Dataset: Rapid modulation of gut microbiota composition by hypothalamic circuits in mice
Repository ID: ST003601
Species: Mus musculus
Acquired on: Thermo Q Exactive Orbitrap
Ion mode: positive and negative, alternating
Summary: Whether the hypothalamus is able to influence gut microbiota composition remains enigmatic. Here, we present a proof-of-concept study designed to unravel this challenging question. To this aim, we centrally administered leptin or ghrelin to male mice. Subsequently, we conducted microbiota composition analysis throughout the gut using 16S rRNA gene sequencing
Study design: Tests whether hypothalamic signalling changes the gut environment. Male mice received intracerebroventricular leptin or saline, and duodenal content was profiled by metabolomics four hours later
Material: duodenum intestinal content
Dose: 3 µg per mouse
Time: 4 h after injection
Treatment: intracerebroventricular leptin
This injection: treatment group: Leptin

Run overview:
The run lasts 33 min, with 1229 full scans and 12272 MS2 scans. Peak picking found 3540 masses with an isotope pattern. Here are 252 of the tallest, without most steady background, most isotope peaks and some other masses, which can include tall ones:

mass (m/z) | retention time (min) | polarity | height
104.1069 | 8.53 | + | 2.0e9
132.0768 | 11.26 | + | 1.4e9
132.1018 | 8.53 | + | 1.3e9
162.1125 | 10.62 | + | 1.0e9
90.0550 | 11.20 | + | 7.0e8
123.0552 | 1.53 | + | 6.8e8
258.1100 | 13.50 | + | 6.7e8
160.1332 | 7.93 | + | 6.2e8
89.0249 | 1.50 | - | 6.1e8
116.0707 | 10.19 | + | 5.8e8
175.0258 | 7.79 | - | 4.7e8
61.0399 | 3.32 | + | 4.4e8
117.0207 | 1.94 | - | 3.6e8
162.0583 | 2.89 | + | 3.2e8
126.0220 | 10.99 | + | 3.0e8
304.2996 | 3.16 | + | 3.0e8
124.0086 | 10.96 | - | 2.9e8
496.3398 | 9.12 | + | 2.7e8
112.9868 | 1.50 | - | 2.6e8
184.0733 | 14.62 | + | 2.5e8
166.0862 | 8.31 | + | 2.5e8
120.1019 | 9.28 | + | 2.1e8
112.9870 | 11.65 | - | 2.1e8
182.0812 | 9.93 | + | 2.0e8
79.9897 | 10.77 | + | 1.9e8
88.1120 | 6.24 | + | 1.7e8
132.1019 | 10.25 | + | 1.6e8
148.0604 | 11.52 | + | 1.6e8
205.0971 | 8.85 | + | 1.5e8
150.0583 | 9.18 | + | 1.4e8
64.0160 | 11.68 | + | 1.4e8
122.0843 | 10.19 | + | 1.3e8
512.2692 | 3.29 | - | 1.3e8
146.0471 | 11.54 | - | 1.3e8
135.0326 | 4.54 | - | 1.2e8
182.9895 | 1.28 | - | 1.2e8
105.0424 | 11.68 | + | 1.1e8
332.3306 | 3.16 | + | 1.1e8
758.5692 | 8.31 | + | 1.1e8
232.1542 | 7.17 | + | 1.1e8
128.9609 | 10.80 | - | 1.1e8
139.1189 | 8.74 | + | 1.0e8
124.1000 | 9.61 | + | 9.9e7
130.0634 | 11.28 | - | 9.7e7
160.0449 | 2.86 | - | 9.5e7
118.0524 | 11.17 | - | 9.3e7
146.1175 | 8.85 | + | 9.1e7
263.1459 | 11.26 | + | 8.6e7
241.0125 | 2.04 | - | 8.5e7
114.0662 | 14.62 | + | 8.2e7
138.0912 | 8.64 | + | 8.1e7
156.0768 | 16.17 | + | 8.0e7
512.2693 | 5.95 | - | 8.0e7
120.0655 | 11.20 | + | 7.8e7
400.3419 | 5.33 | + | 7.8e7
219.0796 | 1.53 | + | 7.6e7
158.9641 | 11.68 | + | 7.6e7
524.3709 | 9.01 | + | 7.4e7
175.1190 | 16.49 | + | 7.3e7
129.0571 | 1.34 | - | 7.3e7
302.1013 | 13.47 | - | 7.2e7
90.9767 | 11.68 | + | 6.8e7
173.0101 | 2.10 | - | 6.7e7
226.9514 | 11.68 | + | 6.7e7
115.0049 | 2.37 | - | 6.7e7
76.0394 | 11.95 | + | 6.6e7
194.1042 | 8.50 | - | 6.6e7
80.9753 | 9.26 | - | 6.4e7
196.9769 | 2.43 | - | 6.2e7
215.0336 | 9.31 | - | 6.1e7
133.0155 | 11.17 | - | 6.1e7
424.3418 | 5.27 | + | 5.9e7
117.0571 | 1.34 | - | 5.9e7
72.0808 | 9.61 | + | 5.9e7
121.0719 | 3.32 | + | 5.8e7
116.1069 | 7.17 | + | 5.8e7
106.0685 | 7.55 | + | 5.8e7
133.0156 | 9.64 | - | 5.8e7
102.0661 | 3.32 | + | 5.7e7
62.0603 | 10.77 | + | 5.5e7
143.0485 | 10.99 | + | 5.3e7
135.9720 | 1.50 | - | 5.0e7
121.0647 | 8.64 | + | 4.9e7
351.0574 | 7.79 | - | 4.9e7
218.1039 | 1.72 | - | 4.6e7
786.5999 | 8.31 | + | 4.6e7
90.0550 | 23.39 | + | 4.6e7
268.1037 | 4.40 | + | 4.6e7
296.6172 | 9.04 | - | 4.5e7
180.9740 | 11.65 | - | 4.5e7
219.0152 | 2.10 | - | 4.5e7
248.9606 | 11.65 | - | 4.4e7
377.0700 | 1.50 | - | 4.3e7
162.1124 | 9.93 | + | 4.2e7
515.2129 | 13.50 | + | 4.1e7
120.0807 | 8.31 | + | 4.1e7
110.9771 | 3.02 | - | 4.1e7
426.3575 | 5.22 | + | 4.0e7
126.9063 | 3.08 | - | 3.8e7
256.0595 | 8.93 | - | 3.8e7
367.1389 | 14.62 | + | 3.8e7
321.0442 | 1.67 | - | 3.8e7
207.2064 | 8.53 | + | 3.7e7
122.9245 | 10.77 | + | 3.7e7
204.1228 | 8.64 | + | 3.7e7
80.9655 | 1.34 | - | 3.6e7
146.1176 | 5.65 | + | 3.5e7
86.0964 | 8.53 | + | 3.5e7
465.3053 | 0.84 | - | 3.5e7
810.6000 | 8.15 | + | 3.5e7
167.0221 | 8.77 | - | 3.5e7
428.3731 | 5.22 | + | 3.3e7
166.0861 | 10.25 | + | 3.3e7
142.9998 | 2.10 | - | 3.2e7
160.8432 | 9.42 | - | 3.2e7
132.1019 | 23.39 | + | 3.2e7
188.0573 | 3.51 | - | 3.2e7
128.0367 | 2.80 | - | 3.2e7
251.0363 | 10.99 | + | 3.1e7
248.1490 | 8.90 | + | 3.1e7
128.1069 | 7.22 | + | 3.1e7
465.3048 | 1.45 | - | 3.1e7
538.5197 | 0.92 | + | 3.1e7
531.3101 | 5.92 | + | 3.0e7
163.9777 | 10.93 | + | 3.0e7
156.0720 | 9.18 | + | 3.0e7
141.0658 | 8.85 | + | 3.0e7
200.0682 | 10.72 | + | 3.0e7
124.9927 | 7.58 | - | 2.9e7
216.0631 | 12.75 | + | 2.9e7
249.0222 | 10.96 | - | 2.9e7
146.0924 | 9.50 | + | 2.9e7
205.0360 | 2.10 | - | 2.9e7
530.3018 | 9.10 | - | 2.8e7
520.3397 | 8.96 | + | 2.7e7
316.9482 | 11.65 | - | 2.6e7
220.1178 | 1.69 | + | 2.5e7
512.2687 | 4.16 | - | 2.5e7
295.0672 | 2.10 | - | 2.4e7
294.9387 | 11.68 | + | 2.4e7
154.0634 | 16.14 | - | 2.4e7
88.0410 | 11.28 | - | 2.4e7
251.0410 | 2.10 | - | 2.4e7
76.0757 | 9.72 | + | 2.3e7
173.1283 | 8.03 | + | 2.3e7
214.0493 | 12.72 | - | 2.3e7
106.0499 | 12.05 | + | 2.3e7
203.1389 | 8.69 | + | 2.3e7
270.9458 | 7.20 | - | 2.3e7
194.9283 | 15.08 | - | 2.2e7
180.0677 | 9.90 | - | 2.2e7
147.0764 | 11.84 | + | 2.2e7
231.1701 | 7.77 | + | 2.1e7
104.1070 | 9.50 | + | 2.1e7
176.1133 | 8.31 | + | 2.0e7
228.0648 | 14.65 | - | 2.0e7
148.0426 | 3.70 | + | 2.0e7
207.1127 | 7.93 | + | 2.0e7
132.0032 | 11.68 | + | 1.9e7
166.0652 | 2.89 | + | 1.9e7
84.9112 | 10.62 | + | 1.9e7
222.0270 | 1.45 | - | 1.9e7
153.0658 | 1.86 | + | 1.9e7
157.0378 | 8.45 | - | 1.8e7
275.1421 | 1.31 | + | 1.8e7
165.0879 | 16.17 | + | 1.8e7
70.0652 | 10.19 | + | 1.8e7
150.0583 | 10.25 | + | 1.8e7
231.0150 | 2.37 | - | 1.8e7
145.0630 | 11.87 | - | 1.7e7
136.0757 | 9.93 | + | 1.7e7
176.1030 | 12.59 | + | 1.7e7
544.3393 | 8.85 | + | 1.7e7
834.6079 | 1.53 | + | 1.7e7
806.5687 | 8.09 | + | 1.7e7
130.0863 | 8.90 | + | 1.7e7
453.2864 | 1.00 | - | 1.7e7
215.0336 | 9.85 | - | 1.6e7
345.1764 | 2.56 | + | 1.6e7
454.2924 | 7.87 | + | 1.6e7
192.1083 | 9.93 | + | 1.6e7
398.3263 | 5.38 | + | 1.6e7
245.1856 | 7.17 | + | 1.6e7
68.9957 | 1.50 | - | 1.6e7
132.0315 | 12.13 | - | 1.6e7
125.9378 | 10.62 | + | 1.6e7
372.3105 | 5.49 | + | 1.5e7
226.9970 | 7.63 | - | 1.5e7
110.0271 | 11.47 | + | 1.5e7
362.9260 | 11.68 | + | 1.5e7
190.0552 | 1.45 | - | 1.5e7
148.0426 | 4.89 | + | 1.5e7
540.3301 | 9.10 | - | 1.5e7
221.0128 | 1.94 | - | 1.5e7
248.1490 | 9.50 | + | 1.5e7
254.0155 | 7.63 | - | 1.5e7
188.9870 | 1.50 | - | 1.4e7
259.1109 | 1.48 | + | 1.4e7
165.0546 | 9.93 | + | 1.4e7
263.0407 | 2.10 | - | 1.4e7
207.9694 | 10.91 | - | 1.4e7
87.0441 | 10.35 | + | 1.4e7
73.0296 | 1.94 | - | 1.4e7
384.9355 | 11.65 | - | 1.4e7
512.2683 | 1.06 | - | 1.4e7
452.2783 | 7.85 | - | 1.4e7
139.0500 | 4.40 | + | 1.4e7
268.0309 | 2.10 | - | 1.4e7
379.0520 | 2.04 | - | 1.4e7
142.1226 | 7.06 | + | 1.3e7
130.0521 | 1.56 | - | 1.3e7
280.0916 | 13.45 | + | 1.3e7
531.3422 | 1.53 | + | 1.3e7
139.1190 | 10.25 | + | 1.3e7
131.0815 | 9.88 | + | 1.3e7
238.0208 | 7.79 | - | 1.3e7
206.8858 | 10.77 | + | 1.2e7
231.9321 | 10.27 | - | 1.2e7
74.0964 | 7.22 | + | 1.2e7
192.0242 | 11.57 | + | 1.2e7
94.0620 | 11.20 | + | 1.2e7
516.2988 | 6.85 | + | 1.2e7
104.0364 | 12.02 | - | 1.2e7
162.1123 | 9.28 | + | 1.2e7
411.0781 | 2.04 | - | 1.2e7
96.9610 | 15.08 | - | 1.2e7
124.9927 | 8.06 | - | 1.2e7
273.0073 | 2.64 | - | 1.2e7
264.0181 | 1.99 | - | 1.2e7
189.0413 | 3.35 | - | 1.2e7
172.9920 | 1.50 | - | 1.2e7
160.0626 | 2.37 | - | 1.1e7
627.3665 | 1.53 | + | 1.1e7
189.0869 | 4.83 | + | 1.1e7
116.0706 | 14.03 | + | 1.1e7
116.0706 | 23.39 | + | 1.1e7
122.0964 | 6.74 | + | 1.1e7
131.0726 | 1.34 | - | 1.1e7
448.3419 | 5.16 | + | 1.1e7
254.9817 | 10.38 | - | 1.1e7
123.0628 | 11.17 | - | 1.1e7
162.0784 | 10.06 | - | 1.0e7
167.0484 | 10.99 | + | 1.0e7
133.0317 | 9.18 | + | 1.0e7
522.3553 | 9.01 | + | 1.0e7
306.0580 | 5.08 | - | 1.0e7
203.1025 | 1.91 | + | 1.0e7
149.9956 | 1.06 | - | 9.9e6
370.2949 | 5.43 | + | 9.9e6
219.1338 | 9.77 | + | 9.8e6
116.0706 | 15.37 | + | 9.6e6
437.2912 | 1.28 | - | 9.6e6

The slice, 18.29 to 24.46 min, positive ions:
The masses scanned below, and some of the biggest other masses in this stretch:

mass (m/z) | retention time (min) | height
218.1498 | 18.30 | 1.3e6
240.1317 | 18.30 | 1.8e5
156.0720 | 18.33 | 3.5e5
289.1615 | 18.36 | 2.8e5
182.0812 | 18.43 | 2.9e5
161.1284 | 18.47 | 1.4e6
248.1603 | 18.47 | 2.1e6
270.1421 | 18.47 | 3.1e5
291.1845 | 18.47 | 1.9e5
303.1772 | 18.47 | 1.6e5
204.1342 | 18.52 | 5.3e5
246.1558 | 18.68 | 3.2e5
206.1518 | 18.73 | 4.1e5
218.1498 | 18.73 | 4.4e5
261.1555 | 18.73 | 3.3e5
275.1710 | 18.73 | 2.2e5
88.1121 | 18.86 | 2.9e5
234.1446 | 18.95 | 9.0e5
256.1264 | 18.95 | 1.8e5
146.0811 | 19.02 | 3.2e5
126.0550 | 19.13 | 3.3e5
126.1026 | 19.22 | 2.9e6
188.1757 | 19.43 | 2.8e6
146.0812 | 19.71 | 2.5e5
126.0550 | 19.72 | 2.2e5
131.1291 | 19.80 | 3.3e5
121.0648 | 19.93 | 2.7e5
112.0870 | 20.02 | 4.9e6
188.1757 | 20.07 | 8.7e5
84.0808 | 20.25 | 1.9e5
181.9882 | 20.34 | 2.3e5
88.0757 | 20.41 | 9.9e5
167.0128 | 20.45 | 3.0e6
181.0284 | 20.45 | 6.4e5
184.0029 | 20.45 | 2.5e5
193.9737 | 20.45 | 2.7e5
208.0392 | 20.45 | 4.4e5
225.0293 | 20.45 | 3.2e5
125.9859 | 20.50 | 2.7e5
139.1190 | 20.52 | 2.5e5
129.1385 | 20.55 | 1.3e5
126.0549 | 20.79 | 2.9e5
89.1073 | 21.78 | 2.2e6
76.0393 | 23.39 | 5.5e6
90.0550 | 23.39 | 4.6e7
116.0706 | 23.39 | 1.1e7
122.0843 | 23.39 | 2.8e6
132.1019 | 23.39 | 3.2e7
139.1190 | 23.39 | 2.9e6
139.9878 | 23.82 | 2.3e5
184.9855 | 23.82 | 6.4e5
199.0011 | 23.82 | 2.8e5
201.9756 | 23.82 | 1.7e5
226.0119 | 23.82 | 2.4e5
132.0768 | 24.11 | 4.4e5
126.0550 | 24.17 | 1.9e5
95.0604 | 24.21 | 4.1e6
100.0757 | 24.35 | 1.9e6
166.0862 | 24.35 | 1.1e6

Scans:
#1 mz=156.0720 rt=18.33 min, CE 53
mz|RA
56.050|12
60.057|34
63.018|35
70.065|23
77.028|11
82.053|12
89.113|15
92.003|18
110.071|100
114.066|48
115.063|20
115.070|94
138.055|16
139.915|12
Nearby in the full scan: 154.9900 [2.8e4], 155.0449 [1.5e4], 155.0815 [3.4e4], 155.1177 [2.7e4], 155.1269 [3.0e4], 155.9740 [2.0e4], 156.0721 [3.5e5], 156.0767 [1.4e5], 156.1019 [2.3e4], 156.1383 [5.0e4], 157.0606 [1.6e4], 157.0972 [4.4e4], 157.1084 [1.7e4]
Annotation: No confident match or formula.

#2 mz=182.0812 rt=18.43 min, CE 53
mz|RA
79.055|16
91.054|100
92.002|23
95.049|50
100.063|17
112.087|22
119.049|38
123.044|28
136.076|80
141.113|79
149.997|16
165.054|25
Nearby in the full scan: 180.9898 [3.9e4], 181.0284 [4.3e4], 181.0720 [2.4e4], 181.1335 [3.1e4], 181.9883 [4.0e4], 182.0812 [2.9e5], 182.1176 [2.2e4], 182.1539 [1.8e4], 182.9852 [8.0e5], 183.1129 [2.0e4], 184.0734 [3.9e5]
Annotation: Fragment formulas: 165.054 C9H9O3+, 136.076 C8H10NO+, 123.044 C7H7O2+, 119.049 C8H7O+, 95.049 C6H7O+, 91.054 C7H7+. [M+H]+ of C9H11NO3; probably Tyrosine, NC(Cc1ccc(O)cc1)C(=O)O or a near isomer. Confidence 0.86. Class: Carboxylic acids and derivatives.
Possible structures for C9H11NO3 [M+H]+ (probability):
  43% Tyrosine, NC(Cc1ccc(O)cc1)C(=O)O
  57% not listed

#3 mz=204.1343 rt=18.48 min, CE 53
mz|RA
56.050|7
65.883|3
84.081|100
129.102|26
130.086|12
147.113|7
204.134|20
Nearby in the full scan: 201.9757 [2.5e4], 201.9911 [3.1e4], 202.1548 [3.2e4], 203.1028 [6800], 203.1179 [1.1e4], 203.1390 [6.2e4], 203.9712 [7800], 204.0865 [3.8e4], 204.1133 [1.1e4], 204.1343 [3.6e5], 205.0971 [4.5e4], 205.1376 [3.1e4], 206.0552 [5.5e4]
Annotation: Fragments: 129.102 C6H13N2O+, 84.081 C5H10N+. [M+H]+ of C8H17N3O3; a weak lead is GK dipeptide, NCCCCC(NC(=O)CN)C(=O)O or something close to it. Confidence 0.52.

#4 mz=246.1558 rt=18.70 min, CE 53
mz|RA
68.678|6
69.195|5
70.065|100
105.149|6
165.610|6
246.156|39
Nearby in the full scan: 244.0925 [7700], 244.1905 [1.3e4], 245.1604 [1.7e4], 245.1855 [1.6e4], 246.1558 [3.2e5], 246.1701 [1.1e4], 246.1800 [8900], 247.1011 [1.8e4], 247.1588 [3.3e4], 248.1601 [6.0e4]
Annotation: Likely formula C9H19N5O3 ([M+H]+, ion C9H20N5O3+). This scan alone may not settle the call. Confidence 0.92.
Possible structures for C9H19N5O3 [M+H]+ (probability):
  38% Arginylalanine, CC(NC(=O)C(N)CCCNC(=N)N)C(=O)O
  4% alanylarginine, CC(N)C(=O)NC(CCCN=C(N)N)C(=O)O
  58% not listed

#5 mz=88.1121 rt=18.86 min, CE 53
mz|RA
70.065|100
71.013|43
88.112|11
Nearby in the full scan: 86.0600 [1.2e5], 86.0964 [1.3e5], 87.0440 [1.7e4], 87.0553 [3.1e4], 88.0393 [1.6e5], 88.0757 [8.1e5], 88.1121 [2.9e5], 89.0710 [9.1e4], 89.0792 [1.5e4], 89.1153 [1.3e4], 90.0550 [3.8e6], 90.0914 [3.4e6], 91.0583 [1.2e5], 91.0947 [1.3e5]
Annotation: Composition C5H14N+; not identified further. The spectrum may be mixed.

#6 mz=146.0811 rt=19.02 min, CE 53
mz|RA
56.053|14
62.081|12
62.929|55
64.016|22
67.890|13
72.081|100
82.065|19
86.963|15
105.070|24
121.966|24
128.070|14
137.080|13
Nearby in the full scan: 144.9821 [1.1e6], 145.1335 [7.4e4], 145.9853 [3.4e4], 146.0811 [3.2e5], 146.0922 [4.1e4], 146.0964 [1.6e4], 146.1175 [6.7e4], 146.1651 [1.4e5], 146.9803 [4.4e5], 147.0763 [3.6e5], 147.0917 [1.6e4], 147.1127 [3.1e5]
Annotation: Fragments: 82.065 C5H8N+, 72.081 C4H10N+. Likely formula C6H11NO3 ([M+H]+, ion C6H12NO3+). Much of the strong signal is not assigned to this ion.

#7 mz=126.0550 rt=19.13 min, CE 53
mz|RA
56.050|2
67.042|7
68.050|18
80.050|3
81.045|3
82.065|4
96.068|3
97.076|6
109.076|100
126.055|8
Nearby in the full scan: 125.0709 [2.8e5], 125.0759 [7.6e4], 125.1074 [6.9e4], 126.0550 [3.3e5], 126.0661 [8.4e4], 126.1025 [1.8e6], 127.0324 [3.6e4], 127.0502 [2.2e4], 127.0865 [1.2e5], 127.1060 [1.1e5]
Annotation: Likely formula C6H7NO2 ([M+H]+, ion C6H8NO2+). Much of the strong signal is not assigned to this ion. The spectrum may be mixed.

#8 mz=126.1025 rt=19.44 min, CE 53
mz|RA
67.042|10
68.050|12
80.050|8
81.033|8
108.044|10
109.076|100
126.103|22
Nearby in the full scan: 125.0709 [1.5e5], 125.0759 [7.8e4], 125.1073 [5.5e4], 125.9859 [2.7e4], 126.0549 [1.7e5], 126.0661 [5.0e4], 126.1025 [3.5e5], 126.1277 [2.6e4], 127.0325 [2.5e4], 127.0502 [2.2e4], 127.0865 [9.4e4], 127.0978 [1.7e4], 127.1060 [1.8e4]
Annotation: Assigned ions: 109.076 C6H9N2+, 80.050 C5H6N+, 68.050 C4H6N+. Likely 1-Methylhistamine, Cn1cnc(CCN)c1 (C6H11N3, [M+H]+). Confidence 0.77.
Possible structures for C6H11N3 [M+H]+ (probability):
  77% 1-Methylhistamine, Cn1cnc(CCN)c1
  16% 2-(2-methyl-1H-imidazol-5-yl)ethanamine, Cc1ncc(CCN)[nH]1
  7% not listed

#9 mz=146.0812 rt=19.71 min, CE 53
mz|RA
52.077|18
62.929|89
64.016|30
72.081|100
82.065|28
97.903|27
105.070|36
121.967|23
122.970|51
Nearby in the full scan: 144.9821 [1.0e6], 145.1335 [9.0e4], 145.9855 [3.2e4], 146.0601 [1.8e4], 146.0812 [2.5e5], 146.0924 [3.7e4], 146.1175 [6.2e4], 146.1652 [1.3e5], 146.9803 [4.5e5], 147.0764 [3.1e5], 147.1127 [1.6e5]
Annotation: Assigned product ions: 82.065 C5H8N+, 72.081 C4H10N+. Likely formula C6H11NO3 ([M+H]+, ion C6H12NO3+). Much of the strong signal is not assigned to this ion. The spectrum may be mixed.

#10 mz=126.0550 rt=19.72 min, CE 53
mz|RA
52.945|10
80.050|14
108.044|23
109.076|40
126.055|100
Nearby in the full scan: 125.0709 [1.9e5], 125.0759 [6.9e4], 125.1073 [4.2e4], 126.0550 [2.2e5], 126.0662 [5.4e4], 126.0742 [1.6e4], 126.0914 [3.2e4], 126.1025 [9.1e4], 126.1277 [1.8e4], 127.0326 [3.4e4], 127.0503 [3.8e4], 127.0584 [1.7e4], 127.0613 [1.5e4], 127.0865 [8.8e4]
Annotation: Assigned ions: 108.044 C6H6NO+, 80.050 C5H6N+. Composition C6H8NO2+; not identified further. The spectrum may be mixed.

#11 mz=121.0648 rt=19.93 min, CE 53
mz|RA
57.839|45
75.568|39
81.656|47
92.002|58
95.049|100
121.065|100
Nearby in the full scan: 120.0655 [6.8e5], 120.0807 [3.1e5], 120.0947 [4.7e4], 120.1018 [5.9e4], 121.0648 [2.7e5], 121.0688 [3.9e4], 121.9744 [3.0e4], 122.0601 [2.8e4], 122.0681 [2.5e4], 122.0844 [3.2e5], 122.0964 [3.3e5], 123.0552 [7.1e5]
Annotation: Composition C8H9O+; not identified further. This scan alone may not settle the call.

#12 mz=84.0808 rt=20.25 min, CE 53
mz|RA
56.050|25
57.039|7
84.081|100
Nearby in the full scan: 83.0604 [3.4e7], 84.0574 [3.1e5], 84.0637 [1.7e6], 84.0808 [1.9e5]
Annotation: Likely formula C5H9N ([M+H]+, ion C5H10N+). This scan alone may not settle the call. Confidence 0.76. The spectrum may be mixed.
Possible structures for C5H9N [M+H]+ (probability):
  13% Pentanenitrile, CCCCC#N
  87% not listed

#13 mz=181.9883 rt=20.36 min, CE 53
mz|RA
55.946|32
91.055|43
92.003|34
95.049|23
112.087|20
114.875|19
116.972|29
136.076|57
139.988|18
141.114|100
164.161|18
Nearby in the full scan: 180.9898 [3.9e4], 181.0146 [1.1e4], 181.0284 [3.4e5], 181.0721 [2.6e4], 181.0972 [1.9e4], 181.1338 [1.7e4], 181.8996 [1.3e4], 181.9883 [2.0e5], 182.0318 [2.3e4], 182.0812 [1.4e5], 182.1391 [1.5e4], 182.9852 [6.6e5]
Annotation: Unknown. The spectrum may be mixed.

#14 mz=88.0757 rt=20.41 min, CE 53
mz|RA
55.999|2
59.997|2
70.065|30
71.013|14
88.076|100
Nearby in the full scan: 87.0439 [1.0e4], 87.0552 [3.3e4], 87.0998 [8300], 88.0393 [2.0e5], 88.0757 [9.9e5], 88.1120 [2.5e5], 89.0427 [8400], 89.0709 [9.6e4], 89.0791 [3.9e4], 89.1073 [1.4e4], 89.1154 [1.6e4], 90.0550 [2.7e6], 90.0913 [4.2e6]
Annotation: Likely formula C4H9NO ([M+H]+, ion C4H10NO+). Confidence 0.87.
Possible structures for C4H9NO [M+H]+ (probability):
  26% 2-(1-Aziridinyl)ethanol, OCCN1CC1
  5% 1-aminocyclobutan-1-ol, NC1(O)CCC1
  69% not listed

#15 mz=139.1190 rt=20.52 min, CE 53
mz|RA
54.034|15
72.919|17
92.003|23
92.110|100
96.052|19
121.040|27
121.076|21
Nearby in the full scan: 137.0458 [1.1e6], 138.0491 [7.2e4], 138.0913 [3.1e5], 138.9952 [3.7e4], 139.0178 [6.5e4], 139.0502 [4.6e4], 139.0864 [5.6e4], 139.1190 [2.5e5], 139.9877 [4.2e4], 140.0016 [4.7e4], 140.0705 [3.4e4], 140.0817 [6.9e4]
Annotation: No annotation. The spectrum may be mixed.

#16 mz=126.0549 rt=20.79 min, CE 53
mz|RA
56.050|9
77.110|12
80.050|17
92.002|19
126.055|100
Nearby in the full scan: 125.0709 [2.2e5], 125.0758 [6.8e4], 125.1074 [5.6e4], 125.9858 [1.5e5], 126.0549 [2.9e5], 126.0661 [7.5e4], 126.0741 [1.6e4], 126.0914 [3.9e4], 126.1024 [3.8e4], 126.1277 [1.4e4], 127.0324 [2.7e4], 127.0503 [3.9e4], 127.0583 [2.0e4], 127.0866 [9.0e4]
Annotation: Peaks explained: 80.050 C5H6N+, 56.050 C3H6N+. Composition C6H8NO2+; not identified further. The spectrum may be mixed.

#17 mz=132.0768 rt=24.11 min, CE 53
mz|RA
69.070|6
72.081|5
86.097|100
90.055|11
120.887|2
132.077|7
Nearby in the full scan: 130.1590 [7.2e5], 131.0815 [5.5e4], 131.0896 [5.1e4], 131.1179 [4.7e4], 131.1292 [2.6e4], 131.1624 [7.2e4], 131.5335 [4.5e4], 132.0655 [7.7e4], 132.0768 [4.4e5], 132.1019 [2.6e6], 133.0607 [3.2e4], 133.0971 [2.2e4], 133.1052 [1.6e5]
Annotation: Composition C4H10N3O2+; not identified further. Much of the strong signal is not assigned to this ion. The spectrum may be mixed.

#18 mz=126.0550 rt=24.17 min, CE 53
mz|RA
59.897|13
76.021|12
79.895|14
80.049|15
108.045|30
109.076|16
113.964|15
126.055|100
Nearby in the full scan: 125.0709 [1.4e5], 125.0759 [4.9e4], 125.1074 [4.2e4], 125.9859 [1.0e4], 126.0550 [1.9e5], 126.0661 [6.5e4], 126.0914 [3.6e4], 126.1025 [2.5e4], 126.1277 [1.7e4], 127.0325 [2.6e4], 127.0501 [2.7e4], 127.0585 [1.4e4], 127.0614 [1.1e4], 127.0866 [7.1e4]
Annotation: Fragment formulas: 108.045 C6H6NO+, 80.049 C5H6N+. Composition C6H8NO2+; not identified further.

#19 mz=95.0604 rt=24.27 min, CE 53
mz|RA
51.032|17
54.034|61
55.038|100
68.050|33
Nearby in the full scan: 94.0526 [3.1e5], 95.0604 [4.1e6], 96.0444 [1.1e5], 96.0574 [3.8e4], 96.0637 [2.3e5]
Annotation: Peaks explained: 68.050 C4H6N+, 54.034 C3H4N+. Composition C5H7N2+; not identified further. Much of the strong signal is not assigned to this ion.

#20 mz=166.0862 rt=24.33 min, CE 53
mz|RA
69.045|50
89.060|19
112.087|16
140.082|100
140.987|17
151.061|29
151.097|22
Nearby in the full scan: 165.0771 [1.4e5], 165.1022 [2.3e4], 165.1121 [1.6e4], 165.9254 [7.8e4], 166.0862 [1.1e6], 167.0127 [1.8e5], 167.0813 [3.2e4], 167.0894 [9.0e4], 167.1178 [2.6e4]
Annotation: Tentative composition C9H12NO2+. Much of the strong signal is not assigned to this ion.

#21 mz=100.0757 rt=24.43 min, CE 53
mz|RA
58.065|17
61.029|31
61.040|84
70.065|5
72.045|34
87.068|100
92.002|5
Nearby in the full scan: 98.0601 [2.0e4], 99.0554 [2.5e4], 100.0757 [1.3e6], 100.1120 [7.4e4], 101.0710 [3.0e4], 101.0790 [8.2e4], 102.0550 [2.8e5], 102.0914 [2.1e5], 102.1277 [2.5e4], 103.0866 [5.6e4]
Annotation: Assigned product ions: 72.045 C3H6NO+, 58.065 C3H8N+. Composition C5H10NO+; not identified further. Confidence 0.90.

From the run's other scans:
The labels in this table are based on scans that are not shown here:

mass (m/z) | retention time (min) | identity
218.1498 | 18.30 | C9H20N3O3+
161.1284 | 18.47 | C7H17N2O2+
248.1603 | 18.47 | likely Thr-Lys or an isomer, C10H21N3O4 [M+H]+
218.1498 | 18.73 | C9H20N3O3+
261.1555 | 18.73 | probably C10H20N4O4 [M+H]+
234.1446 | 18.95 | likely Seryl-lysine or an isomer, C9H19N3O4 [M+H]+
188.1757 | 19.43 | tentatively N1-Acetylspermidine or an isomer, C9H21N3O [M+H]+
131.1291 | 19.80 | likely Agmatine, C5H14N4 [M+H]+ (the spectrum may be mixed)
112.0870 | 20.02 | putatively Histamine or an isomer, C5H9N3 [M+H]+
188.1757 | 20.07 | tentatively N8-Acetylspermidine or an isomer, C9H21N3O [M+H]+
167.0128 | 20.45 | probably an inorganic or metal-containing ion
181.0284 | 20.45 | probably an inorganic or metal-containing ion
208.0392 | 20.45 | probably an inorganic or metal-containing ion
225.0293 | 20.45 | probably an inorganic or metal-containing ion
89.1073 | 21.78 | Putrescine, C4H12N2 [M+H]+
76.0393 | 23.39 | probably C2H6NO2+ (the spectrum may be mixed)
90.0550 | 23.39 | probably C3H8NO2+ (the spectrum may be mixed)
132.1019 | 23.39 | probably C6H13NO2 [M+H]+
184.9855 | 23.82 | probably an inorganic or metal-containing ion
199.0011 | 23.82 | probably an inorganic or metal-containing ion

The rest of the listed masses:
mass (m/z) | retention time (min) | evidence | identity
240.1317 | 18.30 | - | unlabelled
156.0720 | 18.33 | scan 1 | unlabelled
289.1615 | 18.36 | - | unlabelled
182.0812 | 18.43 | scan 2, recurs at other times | likely Tyrosine or an isomer, C9H11NO3 [M+H]+ (perhaps background, or a peak's tail)
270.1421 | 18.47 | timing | probably [M+Na]+ of the molecule that gives 248.1603 (likely Thr-Lys or an isomer)
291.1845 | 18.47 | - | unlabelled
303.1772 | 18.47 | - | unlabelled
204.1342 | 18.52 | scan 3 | tentatively GK dipeptide or an isomer, C8H17N3O3 [M+H]+
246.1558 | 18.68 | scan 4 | probably C9H19N5O3 [M+H]+
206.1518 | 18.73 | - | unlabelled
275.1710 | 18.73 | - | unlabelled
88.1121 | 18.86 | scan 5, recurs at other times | probably C5H14N+ (the spectrum may be mixed) (perhaps background, or a peak's tail)
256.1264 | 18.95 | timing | probably [M+Na]+ of the molecule that gives 234.1446 (likely Seryl-lysine or an isomer)
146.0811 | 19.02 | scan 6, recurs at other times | probably C6H11NO3 [M+H]+ (the spectrum may be mixed) (perhaps background, or a peak's tail)
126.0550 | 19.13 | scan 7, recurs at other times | probably C6H7NO2 [M+H]+ (the spectrum may be mixed) (perhaps background, or a peak's tail)
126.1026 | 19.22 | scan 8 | likely 1-Methylhistamine, C6H11N3 [M+H]+
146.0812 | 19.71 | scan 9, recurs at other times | probably C6H11NO3 [M+H]+ (the spectrum may be mixed) (perhaps background, or a peak's tail)
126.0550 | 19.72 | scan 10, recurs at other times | probably C6H8NO2+ (the spectrum may be mixed) (perhaps background, or a peak's tail)
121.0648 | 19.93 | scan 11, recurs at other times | probably C8H9O+ (perhaps background, or a peak's tail)
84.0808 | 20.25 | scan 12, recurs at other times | probably C5H9N [M+H]+ (the spectrum may be mixed) (perhaps background, or a peak's tail)
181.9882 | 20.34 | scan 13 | unlabelled
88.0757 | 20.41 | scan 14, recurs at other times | probably C4H9NO [M+H]+ (perhaps background, or a peak's tail)
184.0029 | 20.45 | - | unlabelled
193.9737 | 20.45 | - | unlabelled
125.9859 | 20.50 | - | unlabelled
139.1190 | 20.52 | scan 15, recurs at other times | unlabelled (perhaps background, or a peak's tail)
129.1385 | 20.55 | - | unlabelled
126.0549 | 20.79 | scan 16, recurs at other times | probably C6H8NO2+ (the spectrum may be mixed) (perhaps background, or a peak's tail)
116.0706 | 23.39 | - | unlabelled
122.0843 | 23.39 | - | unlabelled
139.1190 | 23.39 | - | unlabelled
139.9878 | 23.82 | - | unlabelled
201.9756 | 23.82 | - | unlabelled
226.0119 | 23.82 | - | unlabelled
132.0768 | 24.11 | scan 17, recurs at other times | probably C4H10N3O2+ (the spectrum may be mixed) (perhaps background, or a peak's tail)
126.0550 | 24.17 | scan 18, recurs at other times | probably C6H8NO2+ (perhaps background, or a peak's tail)
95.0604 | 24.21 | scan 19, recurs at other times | probably C5H7N2+ (the spectrum may be mixed) (perhaps background, or a peak's tail)
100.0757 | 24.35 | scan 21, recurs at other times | C5H10NO+ (perhaps background, or a peak's tail)
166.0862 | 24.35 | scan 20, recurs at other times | tentatively C9H12NO2+ (the spectrum may be mixed) (perhaps background, or a peak's tail)

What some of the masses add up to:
- At 18.47 min, 2 masses probably come from one molecule, likely Thr-Lys or an isomer (C10H21N3O4): 248.1603 [M+H]+ and 270.1421 [M+Na]+.
- At 18.95 min, 2 masses probably come from one molecule, likely Seryl-lysine or an isomer (C9H19N3O4): 234.1446 [M+H]+ and 256.1264 [M+Na]+.